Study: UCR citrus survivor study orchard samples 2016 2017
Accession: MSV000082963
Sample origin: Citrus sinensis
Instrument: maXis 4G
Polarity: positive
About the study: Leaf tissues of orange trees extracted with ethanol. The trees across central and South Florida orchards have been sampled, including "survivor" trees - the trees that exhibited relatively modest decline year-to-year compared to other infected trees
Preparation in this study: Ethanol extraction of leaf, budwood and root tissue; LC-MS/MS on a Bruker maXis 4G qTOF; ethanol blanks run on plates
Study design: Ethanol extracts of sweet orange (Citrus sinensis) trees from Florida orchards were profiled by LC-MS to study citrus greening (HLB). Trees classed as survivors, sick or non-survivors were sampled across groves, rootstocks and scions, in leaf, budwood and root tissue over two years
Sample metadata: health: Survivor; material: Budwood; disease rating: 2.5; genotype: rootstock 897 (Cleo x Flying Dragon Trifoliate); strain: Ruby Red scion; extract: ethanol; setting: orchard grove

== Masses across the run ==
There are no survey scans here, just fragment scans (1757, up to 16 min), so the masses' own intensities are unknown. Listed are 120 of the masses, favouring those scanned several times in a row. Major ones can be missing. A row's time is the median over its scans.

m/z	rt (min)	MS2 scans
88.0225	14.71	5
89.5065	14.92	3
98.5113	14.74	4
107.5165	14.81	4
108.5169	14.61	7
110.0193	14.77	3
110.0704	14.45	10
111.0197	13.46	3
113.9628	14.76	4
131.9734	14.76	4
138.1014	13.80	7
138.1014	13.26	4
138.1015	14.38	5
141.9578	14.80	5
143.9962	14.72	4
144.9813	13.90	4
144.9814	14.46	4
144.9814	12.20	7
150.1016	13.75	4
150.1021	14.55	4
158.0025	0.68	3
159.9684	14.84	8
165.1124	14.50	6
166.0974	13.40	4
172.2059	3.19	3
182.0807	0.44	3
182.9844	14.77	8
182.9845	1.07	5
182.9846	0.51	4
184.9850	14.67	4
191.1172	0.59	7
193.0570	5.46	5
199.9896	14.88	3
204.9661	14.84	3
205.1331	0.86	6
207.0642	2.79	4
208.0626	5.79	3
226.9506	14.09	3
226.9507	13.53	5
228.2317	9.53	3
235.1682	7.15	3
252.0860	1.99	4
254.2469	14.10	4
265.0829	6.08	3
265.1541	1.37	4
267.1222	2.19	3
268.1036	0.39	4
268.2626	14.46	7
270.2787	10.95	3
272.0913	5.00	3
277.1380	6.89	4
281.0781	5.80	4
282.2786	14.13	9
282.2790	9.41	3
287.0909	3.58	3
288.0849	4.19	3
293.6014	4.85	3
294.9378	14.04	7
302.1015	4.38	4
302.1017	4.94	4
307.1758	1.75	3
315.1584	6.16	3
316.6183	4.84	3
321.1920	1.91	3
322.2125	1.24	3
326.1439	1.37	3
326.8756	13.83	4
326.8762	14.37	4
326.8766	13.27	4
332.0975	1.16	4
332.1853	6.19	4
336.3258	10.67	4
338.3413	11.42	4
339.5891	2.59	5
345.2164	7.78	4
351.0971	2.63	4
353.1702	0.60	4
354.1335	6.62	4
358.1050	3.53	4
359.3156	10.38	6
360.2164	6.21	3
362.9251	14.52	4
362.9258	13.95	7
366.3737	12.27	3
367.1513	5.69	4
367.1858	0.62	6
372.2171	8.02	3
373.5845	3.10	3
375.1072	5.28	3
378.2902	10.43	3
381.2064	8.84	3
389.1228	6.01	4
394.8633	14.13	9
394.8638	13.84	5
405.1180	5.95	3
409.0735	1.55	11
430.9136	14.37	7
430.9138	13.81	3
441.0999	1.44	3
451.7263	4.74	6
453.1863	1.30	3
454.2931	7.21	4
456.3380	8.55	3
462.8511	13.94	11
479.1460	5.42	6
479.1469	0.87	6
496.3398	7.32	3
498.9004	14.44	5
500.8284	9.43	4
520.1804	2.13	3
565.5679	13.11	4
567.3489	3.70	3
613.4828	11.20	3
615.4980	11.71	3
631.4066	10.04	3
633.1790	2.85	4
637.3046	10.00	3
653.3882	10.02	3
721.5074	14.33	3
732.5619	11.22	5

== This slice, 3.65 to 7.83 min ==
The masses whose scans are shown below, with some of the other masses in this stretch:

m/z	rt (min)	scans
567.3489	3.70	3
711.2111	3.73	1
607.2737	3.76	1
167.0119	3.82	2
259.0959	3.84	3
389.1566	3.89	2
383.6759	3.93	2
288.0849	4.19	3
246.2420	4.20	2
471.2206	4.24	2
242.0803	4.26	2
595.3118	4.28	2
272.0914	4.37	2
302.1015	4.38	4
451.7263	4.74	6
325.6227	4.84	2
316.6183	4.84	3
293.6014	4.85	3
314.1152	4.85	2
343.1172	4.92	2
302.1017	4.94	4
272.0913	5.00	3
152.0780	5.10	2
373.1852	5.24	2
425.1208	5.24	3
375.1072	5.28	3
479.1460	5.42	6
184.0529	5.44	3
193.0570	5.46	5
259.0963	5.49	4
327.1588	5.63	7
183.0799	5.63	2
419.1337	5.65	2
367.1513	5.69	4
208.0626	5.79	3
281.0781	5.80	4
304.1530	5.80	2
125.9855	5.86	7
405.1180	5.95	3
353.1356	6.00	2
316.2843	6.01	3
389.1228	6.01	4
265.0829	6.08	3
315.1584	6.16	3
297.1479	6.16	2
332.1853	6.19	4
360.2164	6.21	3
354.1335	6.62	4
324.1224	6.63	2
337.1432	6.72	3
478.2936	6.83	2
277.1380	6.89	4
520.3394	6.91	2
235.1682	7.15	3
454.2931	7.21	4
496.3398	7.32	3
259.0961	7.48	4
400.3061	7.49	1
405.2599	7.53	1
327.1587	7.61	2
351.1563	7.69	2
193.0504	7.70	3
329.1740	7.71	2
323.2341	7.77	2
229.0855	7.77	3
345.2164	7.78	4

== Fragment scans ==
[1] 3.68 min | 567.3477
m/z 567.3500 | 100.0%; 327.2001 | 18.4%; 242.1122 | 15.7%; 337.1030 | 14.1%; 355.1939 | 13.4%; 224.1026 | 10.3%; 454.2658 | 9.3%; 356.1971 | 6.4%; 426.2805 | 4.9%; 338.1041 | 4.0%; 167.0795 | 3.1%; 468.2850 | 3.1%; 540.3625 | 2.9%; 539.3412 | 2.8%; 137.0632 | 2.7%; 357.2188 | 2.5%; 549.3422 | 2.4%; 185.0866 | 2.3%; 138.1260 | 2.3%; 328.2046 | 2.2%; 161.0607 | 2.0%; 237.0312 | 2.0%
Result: Tentative composition C27H47N6O7+. Estimated probability 0.65.
Peak assignments:
  567.3500 C27H47N6O7+ (precursor)
  549.3422 C27H45N6O6+ loss of H2O
  337.1030 C15H17N2O7+
  242.1122 C10H16N3O4+
  224.1026 C10H14N3O3+
  161.0607 C10H9O2+
Structure candidates for C27H46N6O7 [M+H]+, most likely first:
  Cyclo(glycylleucylvalylleucylprolylseryl), CC(C)CC1N=C(O)C(C(C)C)N=C(O)C(CC(C)C)N=C(O)CN=C(O)C(CO)N=C(O)C2CCCN2C1=O: 0.38
  none of these: 0.62

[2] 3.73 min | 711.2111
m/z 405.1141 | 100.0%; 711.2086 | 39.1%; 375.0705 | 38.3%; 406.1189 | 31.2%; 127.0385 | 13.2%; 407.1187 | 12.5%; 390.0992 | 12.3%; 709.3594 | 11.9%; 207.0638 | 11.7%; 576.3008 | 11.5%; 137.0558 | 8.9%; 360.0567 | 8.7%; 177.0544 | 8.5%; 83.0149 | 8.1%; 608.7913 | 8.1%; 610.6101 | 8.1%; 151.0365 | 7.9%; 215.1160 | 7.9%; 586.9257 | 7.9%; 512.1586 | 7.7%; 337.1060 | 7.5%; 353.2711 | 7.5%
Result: Tentative composition C32H39O18+. A better scan would help confirm this. Estimated probability 0.79.
Peak assignments:
  711.2086 C32H39O18+ (precursor)
  405.1141 C20H21O9+
  375.0705 C18H15O9+
  337.1060 C20H17O5+
  207.0638 C11H11O4+
  177.0544 C10H9O3+
  127.0385 C6H7O3+

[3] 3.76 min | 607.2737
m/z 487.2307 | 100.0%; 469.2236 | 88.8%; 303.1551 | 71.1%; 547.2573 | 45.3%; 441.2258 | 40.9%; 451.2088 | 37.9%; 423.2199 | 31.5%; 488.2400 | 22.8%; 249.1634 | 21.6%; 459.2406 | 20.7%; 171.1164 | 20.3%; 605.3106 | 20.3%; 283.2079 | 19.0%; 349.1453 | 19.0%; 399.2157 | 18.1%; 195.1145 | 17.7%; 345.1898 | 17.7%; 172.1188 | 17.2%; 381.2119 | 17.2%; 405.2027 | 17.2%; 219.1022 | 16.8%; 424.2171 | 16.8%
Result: Tentative composition C31H43O12+. Estimated probability 0.82.
Peak assignments:
  547.2573 C29H39O10+ loss of C2H4O2
  487.2307 C27H35O8+
  441.2258 C26H33O6+
  423.2199 C19H35O10+
  399.2157 C24H31O5+
  381.2119 C17H33O9+
  345.1898 C17H29O7+
  249.1634 C19H21+
  219.1022 C13H15O3+
  171.1164 C13H15+

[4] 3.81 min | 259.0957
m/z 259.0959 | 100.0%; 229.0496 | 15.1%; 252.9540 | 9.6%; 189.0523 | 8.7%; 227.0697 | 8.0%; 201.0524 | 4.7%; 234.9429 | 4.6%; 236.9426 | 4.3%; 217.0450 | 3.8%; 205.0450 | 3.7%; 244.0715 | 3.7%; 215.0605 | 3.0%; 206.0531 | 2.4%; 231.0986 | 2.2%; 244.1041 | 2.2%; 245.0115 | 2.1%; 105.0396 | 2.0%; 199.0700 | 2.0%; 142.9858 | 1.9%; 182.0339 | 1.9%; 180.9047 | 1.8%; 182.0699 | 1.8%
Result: Likely formula C15H14O4 ([M+H]+, ion C15H15O4+).

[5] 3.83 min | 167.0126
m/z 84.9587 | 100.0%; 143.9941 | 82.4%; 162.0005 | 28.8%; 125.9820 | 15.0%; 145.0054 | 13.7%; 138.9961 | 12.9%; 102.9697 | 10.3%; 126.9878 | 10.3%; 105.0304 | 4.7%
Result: Reads as inorganic or metal-containing ion. Estimated probability 0.80.

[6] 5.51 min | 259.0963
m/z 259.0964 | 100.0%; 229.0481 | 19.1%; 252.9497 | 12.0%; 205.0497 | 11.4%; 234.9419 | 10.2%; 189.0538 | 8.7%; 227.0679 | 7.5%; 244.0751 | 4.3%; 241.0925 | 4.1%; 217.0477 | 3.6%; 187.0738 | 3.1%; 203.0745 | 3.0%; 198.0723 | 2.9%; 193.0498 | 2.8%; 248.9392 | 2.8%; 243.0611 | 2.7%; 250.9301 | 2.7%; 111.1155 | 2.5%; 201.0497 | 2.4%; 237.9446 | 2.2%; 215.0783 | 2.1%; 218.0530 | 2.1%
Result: Ion formula C15H15O4+; adduct and structure open.

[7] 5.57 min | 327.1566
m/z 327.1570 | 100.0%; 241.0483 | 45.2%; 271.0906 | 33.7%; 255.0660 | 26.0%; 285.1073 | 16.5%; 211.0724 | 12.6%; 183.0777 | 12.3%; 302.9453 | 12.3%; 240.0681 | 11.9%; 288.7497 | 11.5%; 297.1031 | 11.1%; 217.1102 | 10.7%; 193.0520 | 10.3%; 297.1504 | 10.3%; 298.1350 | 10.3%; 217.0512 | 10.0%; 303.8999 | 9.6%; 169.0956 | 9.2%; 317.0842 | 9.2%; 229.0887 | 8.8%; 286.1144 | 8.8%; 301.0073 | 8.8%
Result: Ion formula C20H23O4+; adduct and structure open. A better scan would help confirm this.

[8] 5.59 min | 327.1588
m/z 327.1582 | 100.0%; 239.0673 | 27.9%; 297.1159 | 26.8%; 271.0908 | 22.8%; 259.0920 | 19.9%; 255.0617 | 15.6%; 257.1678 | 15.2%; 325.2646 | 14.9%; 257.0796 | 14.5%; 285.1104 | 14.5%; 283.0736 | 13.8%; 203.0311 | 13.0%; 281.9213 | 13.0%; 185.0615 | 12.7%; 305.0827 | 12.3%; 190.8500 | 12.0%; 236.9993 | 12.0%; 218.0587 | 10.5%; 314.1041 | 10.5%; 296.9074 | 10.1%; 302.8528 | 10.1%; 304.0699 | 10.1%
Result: Tentative composition C20H23O4+. Much of the strong signal is not assigned to this ion.

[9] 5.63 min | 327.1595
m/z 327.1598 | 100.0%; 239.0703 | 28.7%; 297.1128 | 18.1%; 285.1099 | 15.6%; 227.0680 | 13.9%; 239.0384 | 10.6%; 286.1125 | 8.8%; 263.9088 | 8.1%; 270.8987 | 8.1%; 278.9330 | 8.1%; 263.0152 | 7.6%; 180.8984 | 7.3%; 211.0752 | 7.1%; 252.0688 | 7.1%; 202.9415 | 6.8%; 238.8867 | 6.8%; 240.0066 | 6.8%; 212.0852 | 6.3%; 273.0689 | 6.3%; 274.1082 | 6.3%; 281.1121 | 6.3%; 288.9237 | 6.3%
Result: Ion formula C20H23O4+; adduct and structure open.

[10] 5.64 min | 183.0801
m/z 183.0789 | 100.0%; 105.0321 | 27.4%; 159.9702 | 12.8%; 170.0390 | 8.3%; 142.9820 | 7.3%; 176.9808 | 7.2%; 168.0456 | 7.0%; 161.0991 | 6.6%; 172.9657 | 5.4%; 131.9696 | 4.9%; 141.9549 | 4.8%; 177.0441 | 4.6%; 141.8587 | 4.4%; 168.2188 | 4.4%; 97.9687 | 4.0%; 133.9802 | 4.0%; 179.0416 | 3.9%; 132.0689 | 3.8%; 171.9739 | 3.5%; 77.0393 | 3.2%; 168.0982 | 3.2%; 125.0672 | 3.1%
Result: Tentatively Benzophenone, O=C(c1ccccc1)c1ccccc1 (C13H10O, [M+H]+).

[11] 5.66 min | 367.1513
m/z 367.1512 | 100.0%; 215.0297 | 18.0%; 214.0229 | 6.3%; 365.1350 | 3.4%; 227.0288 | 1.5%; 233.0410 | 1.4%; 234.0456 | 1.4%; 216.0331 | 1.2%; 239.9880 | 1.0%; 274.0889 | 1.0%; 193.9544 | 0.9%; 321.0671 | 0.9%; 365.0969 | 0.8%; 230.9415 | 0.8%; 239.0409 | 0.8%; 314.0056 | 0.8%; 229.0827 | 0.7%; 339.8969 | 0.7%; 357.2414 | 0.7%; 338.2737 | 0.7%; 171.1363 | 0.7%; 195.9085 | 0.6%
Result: Likely formula C20H24O5 ([M+Na]+, ion C20H24NaO5+). Estimated probability 0.84.
Peak assignments:
  367.1512 C20H24NaO5+ (precursor)
  233.0410 C10H10NaO5+
  229.0827 C12H14NaO3+
  215.0297 C10H8NaO4+
Structure candidates for C20H24O5 [M+Na]+, most likely first:
  COc1c(OCC=C(C)CCC2OC2(C)C)ccc2ccc(=O)oc12: 0.07
  COc1c(OCC=C(C)CC(O)C=C(C)C)ccc2ccc(=O)oc12: 0.04
  COc1c(OCC=C(C)CC=CC(C)(C)O)ccc2ccc(=O)oc12: 0.03
  none of these: 0.86

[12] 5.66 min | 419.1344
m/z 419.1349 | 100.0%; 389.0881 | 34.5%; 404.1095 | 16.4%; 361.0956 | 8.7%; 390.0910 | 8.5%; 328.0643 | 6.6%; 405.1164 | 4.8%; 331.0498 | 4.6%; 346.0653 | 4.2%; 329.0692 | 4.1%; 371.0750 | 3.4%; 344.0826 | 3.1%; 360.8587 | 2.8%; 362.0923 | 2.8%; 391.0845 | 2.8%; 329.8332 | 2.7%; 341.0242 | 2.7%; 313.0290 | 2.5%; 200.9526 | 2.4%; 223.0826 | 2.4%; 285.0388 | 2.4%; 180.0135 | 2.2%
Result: Likely formula C21H22O9 ([M+H]+, ion C21H23O9+). Estimated probability 0.86. Class: Flavonoids.
Peak assignments:
  419.1349 C21H23O9+ (precursor)
  405.1164 C20H21O9+ loss of CH2
  389.0881 C19H17O9+ loss of C2H6
  371.0750 C19H15O8+
  285.0388 C15H9O6+
  223.0826 C8H15O7+

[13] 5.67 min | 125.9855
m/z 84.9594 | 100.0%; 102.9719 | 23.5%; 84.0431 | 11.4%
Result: Reads as calcium adduct ion (CaC3H4NO2+). Estimated probability 0.65.

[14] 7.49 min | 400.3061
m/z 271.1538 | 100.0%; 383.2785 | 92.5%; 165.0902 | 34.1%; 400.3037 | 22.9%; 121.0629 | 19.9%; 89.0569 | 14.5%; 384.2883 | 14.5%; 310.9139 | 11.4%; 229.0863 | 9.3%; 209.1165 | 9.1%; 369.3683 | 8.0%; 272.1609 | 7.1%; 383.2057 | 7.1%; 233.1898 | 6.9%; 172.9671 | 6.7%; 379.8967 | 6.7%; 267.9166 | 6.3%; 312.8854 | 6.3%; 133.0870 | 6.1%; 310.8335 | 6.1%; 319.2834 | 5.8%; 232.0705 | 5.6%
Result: Tentatively Triton X-45(n=4), CC(C)(C)CC(C)(C)c1ccc(OCCOCCOCCOCCO)cc1 (C22H38O5, [M+NH4]+). Estimated probability 0.64. Class: Benzene and substituted derivatives.
Peak assignments:
  400.3037 C22H42NO5+ (precursor)
  383.2785 C22H39O5+ loss of NH3
  319.2834 C18H39O4+ loss of C4H3NO
  271.1538 C14H23O5+
  209.1165 C12H17O3+
  165.0902 C10H13O2+
Structure candidates for C22H38O5 [M+NH4]+, most likely first:
  Triton X-45(n=4), CC(C)(C)CC(C)(C)c1ccc(OCCOCCOCCOCCO)cc1: 0.64
  CCCCCC(C)(C)c1ccc(OCCOCCOCCOCCO)cc1: 0.03
  none of these: 0.33

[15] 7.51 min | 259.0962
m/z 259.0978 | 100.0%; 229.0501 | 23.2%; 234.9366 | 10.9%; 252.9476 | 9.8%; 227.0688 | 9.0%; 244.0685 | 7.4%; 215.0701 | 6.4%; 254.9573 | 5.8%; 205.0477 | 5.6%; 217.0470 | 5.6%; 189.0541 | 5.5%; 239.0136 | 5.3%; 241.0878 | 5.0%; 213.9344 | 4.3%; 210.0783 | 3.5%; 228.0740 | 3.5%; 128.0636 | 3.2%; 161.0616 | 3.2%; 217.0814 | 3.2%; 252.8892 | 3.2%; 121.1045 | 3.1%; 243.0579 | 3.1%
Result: Ion formula C15H15O4+; adduct and structure open.

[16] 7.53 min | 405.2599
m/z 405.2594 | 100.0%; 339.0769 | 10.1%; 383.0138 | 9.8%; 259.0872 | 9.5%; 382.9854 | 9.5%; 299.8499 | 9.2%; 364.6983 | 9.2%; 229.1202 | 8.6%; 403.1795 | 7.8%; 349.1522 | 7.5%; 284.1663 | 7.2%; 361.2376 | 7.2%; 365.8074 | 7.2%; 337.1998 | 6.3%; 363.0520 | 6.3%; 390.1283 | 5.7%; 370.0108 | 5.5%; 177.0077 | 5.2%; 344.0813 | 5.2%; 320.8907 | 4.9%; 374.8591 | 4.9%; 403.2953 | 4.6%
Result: Appears at about the same time as scan 14, and the two masses fit one molecule, C22H38O5, as [M+NH4]+ there and [M+Na]+ here. The ion is then C22H38NaO5+.

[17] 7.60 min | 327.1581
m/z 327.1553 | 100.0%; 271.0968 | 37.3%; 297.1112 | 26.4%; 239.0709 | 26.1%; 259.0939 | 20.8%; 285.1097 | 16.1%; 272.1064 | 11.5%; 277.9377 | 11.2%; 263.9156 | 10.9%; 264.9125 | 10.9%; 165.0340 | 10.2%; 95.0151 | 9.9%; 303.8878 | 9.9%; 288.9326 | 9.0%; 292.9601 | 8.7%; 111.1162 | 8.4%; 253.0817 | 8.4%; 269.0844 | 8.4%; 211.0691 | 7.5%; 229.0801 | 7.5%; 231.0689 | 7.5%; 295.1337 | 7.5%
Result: Precursor loses CH4O to 295.1337, C3H6 to 285.1097, C4H8 to 271.0968, C5H8 to 259.0939. Candidate ion formulas, none certain: C20H23O4+, score 0.66. Top candidate: [M+H]+ of C20H22O4. Assuming C20H23O4+: assigned ions: 297.1112 C18H17O4+, 295.1337 C19H19O3+, 285.1097 C17H17O4+, 271.0968 C16H15O4+, 259.0939 C15H15O4+, 239.0709 C15H11O3+, 111.1162 C8H15+.

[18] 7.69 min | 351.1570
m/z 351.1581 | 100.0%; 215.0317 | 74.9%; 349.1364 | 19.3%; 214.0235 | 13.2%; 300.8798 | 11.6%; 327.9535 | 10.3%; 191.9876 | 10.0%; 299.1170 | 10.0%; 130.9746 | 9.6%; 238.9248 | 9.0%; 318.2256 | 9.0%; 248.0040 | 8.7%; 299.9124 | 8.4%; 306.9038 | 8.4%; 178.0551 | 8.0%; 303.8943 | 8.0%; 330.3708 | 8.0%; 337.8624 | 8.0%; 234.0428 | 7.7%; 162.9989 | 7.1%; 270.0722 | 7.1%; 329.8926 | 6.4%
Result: Likely formula C20H24O4 ([M+Na]+, ion C20H24NaO4+).

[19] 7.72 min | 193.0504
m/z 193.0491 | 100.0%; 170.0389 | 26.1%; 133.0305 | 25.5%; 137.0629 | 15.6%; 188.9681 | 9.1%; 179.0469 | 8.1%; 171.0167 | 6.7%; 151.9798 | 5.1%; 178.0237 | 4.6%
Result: Likely formula C10H8O4 ([M+H]+, ion C10H9O4+).

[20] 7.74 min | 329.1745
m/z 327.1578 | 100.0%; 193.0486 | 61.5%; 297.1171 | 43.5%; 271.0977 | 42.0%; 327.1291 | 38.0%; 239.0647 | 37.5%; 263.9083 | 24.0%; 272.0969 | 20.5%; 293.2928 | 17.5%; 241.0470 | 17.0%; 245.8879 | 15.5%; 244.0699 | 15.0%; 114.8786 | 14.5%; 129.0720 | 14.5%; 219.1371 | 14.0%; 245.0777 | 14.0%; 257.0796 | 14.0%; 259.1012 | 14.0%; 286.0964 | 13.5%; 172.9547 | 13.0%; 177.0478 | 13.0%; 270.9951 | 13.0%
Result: Appears at about the same time as scan 18, and the two masses fit one molecule, C20H24O4, as [M+Na]+ there and [M+H]+ here. The ion is then C20H25O4+.

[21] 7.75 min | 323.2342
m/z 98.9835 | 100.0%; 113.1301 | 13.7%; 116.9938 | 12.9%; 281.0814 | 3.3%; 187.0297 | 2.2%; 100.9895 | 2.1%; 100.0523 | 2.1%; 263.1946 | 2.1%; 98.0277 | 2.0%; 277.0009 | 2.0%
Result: Likely formula C16H35O4P ([M+H]+, ion C16H36O4P+). Estimated probability 0.88. Class: Organic phosphoric acids and derivatives. A better scan would help confirm this.
Peak assignments:
  98.9835 H4O4P+
Structure candidates for C16H35O4P [M+H]+, most likely first:
  Bis(2-ethylhexyl) phosphate, CCCCC(CC)COP(=O)(O)OCC(CC)CCCC: 0.26
  none of these: 0.74

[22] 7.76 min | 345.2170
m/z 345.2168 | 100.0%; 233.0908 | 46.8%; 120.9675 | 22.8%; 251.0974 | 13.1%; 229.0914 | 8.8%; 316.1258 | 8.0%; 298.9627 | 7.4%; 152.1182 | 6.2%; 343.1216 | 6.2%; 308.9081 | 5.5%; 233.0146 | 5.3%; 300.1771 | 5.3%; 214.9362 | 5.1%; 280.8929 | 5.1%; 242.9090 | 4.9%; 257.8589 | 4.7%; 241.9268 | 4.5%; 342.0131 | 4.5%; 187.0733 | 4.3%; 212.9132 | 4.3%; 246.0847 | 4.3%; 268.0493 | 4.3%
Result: Appears at about the same time as scan 21, and together they fit one molecule, C16H35O4P, as [M+H]+ there and [M+Na]+ here. Tentatively Bis(2-ethylhexyl) phosphate, CCCCC(CC)COP(=O)(O)OCC(CC)CCCC (C16H35O4P, [M+Na]+).

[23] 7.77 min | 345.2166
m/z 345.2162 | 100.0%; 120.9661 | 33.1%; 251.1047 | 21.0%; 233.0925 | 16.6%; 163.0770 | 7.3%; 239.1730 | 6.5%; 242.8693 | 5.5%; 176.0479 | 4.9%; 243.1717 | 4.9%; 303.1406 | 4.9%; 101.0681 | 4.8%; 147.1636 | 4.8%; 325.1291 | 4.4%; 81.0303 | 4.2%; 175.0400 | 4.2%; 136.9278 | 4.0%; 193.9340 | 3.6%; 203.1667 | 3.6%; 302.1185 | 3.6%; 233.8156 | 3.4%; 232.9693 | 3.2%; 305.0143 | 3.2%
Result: Appears at about the same time as scan 21, and the two masses fit one molecule, C16H35O4P, as [M+H]+ there and [M+Na]+ here. The ion is then C16H35NaO4P+.

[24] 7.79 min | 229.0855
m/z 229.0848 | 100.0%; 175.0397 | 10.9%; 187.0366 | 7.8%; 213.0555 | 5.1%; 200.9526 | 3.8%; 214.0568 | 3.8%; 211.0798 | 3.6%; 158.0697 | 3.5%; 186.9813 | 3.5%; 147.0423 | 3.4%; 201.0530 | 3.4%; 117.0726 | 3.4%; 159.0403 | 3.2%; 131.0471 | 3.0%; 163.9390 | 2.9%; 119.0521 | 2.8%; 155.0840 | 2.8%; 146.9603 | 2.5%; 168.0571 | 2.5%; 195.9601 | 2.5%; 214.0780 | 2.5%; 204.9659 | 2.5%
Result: Ion formula C14H13O3+; adduct and structure open.

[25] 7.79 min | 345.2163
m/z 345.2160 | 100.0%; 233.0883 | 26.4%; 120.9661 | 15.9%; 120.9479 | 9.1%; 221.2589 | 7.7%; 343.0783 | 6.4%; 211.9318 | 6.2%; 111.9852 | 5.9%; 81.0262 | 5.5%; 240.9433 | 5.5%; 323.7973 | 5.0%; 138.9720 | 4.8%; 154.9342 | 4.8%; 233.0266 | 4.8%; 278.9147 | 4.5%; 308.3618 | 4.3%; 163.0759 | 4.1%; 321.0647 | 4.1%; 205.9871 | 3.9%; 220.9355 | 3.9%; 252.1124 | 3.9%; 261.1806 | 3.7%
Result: Appears at about the same time as scan 21, and together they fit one molecule, C16H35O4P, as [M+H]+ there and [M+Na]+ here. The ion is then C16H35NaO4P+.

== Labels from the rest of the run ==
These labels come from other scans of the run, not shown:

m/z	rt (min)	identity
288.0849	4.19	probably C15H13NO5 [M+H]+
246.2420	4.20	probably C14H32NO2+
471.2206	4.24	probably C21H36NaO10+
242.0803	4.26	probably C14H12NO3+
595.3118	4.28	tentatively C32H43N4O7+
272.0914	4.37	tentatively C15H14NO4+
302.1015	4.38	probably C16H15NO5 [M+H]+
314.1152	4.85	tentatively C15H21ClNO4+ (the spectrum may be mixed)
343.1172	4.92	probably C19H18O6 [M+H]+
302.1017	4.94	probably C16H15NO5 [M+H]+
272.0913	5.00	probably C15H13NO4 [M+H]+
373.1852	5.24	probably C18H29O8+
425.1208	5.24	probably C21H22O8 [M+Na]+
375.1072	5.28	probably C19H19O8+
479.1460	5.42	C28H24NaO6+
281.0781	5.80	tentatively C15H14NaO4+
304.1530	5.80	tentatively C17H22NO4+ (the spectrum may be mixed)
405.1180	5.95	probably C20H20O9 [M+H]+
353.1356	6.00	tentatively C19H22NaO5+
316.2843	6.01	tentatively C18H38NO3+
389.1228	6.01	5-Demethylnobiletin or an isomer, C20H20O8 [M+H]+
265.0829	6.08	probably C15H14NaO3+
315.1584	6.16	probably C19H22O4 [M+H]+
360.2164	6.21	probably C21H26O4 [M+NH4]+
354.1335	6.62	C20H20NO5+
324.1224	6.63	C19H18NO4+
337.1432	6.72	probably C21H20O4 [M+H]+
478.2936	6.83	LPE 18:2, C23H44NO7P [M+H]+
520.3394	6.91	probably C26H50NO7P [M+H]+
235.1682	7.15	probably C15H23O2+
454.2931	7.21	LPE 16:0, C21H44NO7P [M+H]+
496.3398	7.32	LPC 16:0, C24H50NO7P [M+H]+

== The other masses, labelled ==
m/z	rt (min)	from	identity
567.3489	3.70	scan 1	tentatively C27H47N6O7+
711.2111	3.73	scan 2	tentatively C32H39O18+
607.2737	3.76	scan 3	tentatively C31H43O12+
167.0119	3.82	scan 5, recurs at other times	probably an inorganic or metal-containing ion (perhaps background, or a peak's tail)
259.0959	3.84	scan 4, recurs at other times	probably C15H14O4 [M+H]+ (perhaps background, or a peak's tail)
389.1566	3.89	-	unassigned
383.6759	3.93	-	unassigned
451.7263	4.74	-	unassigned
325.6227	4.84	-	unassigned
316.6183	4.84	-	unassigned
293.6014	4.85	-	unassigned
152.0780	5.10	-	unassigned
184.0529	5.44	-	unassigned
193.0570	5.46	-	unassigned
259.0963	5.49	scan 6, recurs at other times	probably C15H15O4+ (perhaps background, or a peak's tail)
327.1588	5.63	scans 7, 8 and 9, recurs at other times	probably C20H23O4+ (perhaps background, or a peak's tail)
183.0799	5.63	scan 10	tentatively Benzophenone, C13H10O [M+H]+, usually a lab contaminant
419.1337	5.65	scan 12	probably C21H22O9 [M+H]+
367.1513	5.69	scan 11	probably C20H24O5 [M+Na]+
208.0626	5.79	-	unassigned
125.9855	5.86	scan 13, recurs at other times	probably a calcium adduct ion (perhaps background, or a peak's tail)
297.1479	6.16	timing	probably [M+H-H2O]+ of the molecule that gives 315.1584 (C19H22O4)
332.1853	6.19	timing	probably [M+NH4]+ of the molecule that gives 315.1584 (C19H22O4)
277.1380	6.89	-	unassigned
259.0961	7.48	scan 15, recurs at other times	probably C15H15O4+ (perhaps background, or a peak's tail)
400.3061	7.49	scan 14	tentatively Triton X-45(n=4), C22H38O5 [M+NH4]+, usually a lab contaminant
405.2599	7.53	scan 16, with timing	probably [M+Na]+ of the molecule that gives 400.3061 (tentatively Triton X-45(n=4)), usually a lab contaminant
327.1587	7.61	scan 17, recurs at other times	unassigned (perhaps background, or a peak's tail)
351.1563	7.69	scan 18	probably C20H24O4 [M+Na]+
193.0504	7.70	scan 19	probably C10H8O4 [M+H]+
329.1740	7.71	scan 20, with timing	probably [M+H]+ of the molecule that gives 351.1563 (C20H24O4)
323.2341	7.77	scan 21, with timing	probably [M+H]+ of the molecule that gives 345.2164 (tentatively Bis(2-ethylhexyl) phosphate), usually a lab contaminant
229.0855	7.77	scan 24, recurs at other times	probably C14H13O3+ (perhaps background, or a peak's tail)
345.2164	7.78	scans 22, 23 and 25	tentatively Bis(2-ethylhexyl) phosphate, C16H35O4P [M+Na]+, usually a lab contaminant

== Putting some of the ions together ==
- At 6.16 min, 3 masses probably come from one molecule, C19H22O4: 315.1584 [M+H]+, 332.1853 [M+NH4]+ and 297.1479 [M+H-H2O]+.
- At 7.49 min, 2 masses probably come from one molecule, tentatively Triton X-45(n=4) (C22H38O5), usually a lab contaminant: 400.3061 [M+NH4]+ and 405.2599 [M+Na]+.
- At 7.69 min, 2 masses probably come from one molecule, C20H24O4: 351.1563 [M+Na]+ and 329.1740 [M+H]+.
- At 7.78 min, 2 masses probably come from one molecule, tentatively Bis(2-ethylhexyl) phosphate (C16H35O4P), usually a lab contaminant: 345.2164 [M+Na]+ and 323.2341 [M+H]+.